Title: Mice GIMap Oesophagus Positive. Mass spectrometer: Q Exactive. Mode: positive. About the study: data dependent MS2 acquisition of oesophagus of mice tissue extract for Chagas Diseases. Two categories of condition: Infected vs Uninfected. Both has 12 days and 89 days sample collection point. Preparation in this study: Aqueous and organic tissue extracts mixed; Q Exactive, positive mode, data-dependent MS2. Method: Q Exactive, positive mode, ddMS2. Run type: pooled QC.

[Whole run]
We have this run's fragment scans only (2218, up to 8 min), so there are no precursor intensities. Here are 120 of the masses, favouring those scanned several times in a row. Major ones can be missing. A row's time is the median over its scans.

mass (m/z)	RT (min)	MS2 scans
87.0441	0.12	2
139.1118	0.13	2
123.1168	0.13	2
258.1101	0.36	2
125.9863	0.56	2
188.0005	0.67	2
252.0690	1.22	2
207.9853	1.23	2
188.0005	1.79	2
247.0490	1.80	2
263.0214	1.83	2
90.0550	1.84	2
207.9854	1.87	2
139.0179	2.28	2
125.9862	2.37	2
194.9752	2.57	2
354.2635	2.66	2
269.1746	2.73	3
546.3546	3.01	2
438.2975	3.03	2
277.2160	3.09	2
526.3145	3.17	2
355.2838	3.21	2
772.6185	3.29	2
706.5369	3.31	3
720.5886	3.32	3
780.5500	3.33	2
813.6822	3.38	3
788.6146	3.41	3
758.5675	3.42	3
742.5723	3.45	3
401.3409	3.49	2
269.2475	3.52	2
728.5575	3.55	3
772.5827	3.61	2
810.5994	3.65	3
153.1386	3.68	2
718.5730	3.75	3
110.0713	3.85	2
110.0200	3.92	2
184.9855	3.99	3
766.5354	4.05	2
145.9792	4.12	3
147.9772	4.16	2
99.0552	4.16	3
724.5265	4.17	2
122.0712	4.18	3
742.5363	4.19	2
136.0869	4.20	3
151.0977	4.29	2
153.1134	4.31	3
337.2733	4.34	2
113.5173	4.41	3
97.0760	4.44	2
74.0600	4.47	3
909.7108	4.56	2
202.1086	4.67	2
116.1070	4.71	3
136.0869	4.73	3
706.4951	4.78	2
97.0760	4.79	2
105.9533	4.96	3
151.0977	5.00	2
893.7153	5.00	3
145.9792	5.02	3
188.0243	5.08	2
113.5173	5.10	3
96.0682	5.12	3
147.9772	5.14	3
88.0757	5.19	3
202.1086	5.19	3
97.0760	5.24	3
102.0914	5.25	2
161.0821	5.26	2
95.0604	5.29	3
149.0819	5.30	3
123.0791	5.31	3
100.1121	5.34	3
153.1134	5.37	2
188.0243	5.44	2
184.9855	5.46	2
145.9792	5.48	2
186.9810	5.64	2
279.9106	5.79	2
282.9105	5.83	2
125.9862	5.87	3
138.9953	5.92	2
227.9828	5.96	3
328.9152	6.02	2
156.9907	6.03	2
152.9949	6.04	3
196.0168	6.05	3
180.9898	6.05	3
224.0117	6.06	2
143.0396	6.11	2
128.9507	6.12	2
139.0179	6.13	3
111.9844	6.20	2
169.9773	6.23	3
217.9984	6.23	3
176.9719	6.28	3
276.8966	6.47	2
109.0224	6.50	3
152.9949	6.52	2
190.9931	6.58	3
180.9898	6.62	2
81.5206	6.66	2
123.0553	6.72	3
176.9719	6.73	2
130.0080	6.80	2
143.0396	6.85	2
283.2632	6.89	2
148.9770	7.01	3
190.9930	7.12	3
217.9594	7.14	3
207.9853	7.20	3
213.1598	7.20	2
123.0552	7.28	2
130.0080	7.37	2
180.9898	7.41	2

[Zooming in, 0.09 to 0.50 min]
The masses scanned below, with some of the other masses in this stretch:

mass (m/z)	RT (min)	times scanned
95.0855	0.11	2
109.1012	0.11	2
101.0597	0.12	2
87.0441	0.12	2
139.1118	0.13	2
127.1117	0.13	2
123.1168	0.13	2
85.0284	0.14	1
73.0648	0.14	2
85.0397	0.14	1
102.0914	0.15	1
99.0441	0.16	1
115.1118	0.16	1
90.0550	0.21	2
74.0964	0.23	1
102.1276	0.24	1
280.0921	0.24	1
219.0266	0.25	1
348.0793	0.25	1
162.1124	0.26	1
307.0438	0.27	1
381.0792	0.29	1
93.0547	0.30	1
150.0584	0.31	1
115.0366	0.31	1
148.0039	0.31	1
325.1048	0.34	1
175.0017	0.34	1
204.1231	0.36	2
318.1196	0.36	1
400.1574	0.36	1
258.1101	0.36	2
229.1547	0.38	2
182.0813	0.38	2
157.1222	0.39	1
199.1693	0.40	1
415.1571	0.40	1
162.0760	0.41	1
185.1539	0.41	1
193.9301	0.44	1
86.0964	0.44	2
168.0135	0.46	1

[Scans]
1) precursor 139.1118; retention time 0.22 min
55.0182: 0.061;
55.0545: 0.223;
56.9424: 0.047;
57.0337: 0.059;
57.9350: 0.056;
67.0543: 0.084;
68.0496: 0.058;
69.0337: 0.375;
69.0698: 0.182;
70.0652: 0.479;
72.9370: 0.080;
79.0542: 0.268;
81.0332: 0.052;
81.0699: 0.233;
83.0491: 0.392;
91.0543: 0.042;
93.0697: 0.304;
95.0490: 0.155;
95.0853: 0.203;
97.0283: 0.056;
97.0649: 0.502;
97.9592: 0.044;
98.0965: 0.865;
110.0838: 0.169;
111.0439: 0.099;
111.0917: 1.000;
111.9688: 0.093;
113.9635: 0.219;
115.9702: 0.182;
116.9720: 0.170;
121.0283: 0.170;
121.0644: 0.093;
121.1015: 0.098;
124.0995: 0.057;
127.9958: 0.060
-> Precursor loses C3H6 to 97.0649, C2H6O to 93.0697, C4H8 to 83.0491. Fragments with one fitting formula: 121.1015 C9H13+, 111.0917 C6H11N2+, 98.0965 C6H12N+, 97.0649 C6H9O+, 95.0853 C7H11+, 95.0490 C6H7O+, 93.0697 C7H9+, 83.0491 C5H7O+, 81.0699 C6H9+, 81.0332 C5H5O+, 79.0542 C6H7+, 70.0652 C4H8N+, 69.0698 C5H9+, 69.0337 C4H5O+, 68.0496 C4H6N+, 67.0543 C5H7+, 57.0337 C3H5O+, 55.0545 C4H7+, 55.0182 C3H3O+.

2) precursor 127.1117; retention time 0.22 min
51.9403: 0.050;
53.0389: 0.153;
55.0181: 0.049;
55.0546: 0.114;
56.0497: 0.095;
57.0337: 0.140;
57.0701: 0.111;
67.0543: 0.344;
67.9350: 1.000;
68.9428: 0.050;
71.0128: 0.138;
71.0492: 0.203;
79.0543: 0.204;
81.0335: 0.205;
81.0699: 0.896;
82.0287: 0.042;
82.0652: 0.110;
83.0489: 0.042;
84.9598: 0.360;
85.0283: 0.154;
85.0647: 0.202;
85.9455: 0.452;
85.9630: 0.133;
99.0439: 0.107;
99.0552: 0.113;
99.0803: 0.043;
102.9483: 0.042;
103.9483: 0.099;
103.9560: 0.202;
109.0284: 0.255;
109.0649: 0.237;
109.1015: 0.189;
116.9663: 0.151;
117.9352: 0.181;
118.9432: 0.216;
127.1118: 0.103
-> C8H15O+; most likely C8H14O as [M+H]+. No structure assigned.

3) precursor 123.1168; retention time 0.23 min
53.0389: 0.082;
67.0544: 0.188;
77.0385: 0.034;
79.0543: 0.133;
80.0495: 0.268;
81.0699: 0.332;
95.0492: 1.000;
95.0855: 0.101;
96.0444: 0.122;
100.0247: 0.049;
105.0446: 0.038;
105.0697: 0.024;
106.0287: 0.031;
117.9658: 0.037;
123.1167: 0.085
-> The ion is C9H15+.

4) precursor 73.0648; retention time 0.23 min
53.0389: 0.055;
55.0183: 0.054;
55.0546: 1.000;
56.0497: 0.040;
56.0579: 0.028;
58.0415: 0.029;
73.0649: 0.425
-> C4H9O+; most likely C4H8O as [M+H]+. No structure assigned. (p = 0.93).
Ranked candidates for C4H8O [M+H]+: Tetrahydrofuran, C1CCOC1 18%; Butanone, CCC(C)=O 8%; 2-methylpropanal, CC(C)C=O 6%; Cyclobutanol, OC1CCC1 3%; something else 65%
Annotated peaks: 55.0546 C4H7+; 73.0649 C4H9O+ precursor

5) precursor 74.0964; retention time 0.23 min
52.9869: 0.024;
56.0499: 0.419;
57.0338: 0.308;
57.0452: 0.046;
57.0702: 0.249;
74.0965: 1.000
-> Tentative composition C4H12N+.

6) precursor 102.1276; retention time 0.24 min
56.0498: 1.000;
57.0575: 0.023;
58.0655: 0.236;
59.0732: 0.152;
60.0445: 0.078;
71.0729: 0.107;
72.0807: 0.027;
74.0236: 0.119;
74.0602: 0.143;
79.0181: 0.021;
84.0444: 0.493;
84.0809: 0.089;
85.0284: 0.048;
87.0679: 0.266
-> C6H16N+; most likely C6H15N as [M+H]+. No structure assigned.

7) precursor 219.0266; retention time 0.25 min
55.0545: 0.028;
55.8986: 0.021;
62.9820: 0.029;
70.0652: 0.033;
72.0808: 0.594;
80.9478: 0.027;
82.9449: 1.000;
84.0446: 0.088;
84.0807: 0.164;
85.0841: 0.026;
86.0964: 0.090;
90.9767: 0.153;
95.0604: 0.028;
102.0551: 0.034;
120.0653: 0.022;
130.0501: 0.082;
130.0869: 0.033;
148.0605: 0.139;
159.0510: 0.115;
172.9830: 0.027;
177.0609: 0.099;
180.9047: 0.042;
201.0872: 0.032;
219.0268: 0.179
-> Fragments with one fitting formula: 130.0501 C5H8NO3+, 84.0446 C4H6NO+.

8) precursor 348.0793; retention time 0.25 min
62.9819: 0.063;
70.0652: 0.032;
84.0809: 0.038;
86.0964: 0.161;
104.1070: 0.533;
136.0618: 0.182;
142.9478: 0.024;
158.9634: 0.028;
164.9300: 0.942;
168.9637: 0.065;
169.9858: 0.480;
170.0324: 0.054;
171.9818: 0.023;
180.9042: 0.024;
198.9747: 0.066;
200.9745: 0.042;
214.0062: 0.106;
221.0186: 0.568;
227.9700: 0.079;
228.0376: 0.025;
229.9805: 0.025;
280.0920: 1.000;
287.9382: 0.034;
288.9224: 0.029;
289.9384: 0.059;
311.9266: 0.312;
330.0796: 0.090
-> Fragments with one fitting formula: 136.0618 C5H6N5+, 104.1070 C5H14NO+, 86.0964 C5H12N+.

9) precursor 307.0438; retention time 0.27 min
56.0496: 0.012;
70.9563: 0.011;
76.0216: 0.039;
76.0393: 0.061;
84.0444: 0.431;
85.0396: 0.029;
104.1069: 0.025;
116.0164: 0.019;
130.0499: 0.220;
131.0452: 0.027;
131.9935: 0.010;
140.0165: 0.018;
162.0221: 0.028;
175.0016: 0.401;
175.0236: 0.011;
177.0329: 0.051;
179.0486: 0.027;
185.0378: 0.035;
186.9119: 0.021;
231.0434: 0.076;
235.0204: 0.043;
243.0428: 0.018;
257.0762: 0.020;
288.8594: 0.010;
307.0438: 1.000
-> Precursor loses C5H8O4 to 175.0016. Fragments with one fitting formula: 130.0499 C5H8NO3+, 104.1069 C5H14NO+, 85.0396 C3H5N2O+, 84.0444 C4H6NO+, 76.0393 C2H6NO2+. Ranked ion formulas (unconfirmed): C8H12N4O7P+, score 0.36.

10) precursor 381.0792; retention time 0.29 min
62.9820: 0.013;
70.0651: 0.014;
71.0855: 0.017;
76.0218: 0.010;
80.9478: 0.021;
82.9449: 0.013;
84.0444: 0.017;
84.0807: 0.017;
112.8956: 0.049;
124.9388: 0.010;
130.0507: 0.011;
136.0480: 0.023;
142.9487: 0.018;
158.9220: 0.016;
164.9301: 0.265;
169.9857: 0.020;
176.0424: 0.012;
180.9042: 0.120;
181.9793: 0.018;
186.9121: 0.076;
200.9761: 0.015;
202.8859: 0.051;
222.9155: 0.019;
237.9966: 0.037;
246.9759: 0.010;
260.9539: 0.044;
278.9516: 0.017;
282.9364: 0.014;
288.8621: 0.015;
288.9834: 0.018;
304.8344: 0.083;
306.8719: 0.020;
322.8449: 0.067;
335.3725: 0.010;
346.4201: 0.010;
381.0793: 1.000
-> Likely inorganic or metal-containing ion. (p = 0.80)

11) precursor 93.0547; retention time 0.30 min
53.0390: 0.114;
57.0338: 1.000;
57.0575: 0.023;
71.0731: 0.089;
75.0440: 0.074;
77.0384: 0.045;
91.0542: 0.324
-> Likely Glycerol, OCC(O)CO (C3H8O3, [M+H]+). (p = 0.78). Class: Organooxygen compounds.
Ranked candidates for C3H8O3 [M+H]+: Glycerol, OCC(O)CO 78%; something else 22%
Annotated peaks: 57.0338 C3H5O+; 75.0440 C3H7O2+

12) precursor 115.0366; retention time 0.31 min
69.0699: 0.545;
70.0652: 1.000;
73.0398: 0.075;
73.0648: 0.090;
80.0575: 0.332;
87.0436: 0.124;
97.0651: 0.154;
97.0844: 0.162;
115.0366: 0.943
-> Comes out with scan 11, and the two masses fit one molecule, C3H8O3, as [M+H]+ there and [M+Na]+ here. From this scan alone: Fragments with one fitting formula: 87.0436 C4H7O2+, 73.0398 C2H5N2O+.

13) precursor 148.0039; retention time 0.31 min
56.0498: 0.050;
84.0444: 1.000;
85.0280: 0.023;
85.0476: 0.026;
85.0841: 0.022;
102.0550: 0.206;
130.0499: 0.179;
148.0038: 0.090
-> The ion is C2H7NNaO3S+. Another ion of the same compound would help confirm this. Some main peaks are unassigned, so the spectrum may be mixed.

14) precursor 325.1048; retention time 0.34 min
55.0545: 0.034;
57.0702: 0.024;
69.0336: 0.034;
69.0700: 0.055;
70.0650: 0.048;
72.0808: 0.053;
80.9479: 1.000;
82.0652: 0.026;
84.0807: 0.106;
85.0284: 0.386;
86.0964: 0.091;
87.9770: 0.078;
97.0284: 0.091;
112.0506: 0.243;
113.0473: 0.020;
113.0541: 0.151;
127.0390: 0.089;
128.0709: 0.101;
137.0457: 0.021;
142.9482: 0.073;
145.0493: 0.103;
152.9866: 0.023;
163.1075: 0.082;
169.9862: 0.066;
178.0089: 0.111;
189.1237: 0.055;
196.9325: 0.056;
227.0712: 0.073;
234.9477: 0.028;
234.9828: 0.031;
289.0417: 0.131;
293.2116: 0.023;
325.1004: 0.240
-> Fragments with one fitting formula: 163.1075 C6H15N2O3+, 128.0709 C6H10NO2+, 127.0390 C6H7O3+, 112.0506 C4H6N3O+, 97.0284 C5H5O2+, 86.0964 C5H12N+, 85.0284 C4H5O2+, 84.0807 C5H10N+, 72.0808 C4H10N+, 69.0700 C5H9+.

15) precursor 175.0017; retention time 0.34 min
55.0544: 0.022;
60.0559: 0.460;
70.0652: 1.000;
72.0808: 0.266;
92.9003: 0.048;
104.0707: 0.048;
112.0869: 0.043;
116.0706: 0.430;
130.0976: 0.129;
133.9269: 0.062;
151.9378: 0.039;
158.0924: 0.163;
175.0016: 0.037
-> Tentative composition C5H4KN4O+. Another ion of the same compound would help confirm this. Some main peaks are unassigned, so the spectrum may be mixed.

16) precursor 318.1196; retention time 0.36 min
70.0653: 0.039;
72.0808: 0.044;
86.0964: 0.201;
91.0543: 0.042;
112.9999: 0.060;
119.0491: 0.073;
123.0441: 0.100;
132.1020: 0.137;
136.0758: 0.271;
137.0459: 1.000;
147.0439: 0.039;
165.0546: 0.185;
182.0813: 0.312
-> Fragments with one fitting formula: 137.0459 C5H5N4O+, 136.0758 C8H10NO+, 132.1020 C6H14NO2+, 123.0441 C7H7O2+, 86.0964 C5H12N+. Ranked ion formulas (unconfirmed): C14H16N5O4+, score 0.46.

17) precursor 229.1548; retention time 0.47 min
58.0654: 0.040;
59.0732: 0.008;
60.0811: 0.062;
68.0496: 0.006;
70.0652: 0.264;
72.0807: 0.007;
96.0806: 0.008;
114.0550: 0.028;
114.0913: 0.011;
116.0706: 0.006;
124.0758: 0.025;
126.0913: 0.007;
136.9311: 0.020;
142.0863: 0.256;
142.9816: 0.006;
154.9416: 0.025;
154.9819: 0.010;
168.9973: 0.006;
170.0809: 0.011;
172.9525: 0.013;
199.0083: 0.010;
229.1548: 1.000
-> [M]+ of C11H21N2O3; best candidate, uncertain: Tmap, CC(C(=O)N1CCCC1C(=O)[O-])[N+](C)(C)C. (p = 0.69). Class: Carboxylic acids and derivatives.
Ranked candidates for C11H20N2O3 [M]+: Tmap, CC(C(=O)N1CCCC1C(=O)[O-])[N+](C)(C)C 69%; something else 31%
Annotated peaks: 58.0654 C3H8N+; 60.0811 C3H10N+; 70.0652 C4H8N+; 114.0550 C5H8NO2+; 114.0913 C6H12NO+; 124.0758 C7H10NO+; 142.0863 C7H12NO2+; 170.0809 C8H12NO3+; 229.1548 C11H21N2O3+ precursor

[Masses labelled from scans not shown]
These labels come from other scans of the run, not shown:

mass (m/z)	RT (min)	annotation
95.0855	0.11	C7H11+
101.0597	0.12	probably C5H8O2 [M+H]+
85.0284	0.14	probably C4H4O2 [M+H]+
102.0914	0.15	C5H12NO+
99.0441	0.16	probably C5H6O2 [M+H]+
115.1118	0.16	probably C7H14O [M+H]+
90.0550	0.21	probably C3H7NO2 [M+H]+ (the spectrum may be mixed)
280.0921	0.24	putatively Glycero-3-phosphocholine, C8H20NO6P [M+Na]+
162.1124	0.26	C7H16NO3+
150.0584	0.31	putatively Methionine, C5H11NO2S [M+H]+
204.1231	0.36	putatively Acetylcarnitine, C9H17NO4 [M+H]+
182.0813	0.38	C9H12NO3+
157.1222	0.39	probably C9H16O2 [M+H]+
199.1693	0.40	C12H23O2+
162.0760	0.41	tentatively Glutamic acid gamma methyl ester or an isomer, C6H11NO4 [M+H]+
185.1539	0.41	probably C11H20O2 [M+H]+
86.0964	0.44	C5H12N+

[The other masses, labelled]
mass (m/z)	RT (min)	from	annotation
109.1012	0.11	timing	probably [M+H-H2O]+ of the molecule that gives 127.1117 (C8H14O)
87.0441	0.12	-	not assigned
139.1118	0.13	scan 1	not assigned
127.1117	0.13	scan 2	probably C8H14O [M+H]+
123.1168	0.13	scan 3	probably C9H15+
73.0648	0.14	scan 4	probably C4H8O [M+H]+
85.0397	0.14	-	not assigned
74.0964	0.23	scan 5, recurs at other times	tentatively C4H12N+ (perhaps background, or a peak's tail)
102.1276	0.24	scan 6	probably C6H15N [M+H]+
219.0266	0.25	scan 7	not assigned
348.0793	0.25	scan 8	not assigned
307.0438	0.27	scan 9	not assigned
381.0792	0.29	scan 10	probably an inorganic or metal-containing ion
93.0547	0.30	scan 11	likely Glycerol, C3H8O3 [M+H]+
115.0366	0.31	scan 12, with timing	probably [M+Na]+ of the molecule that gives 93.0547 (likely Glycerol)
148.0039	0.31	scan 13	probably C2H7NNaO3S+ (the spectrum may be mixed)
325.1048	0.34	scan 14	not assigned
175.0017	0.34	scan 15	tentatively C5H4KN4O+ (the spectrum may be mixed)
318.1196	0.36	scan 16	not assigned
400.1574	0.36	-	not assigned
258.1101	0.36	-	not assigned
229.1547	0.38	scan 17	tentatively Tmap, C11H21N2O3 [M]+
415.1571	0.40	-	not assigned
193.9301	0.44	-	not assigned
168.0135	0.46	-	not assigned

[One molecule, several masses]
- At 0.13 min, 2 masses probably come from one molecule, C8H14O: 127.1117 [M+H]+ and 109.1012 [M+H-H2O]+.
- At 0.30 min, 2 masses probably come from one molecule, likely Glycerol (C3H8O3): 93.0547 [M+H]+ and 115.0366 [M+Na]+.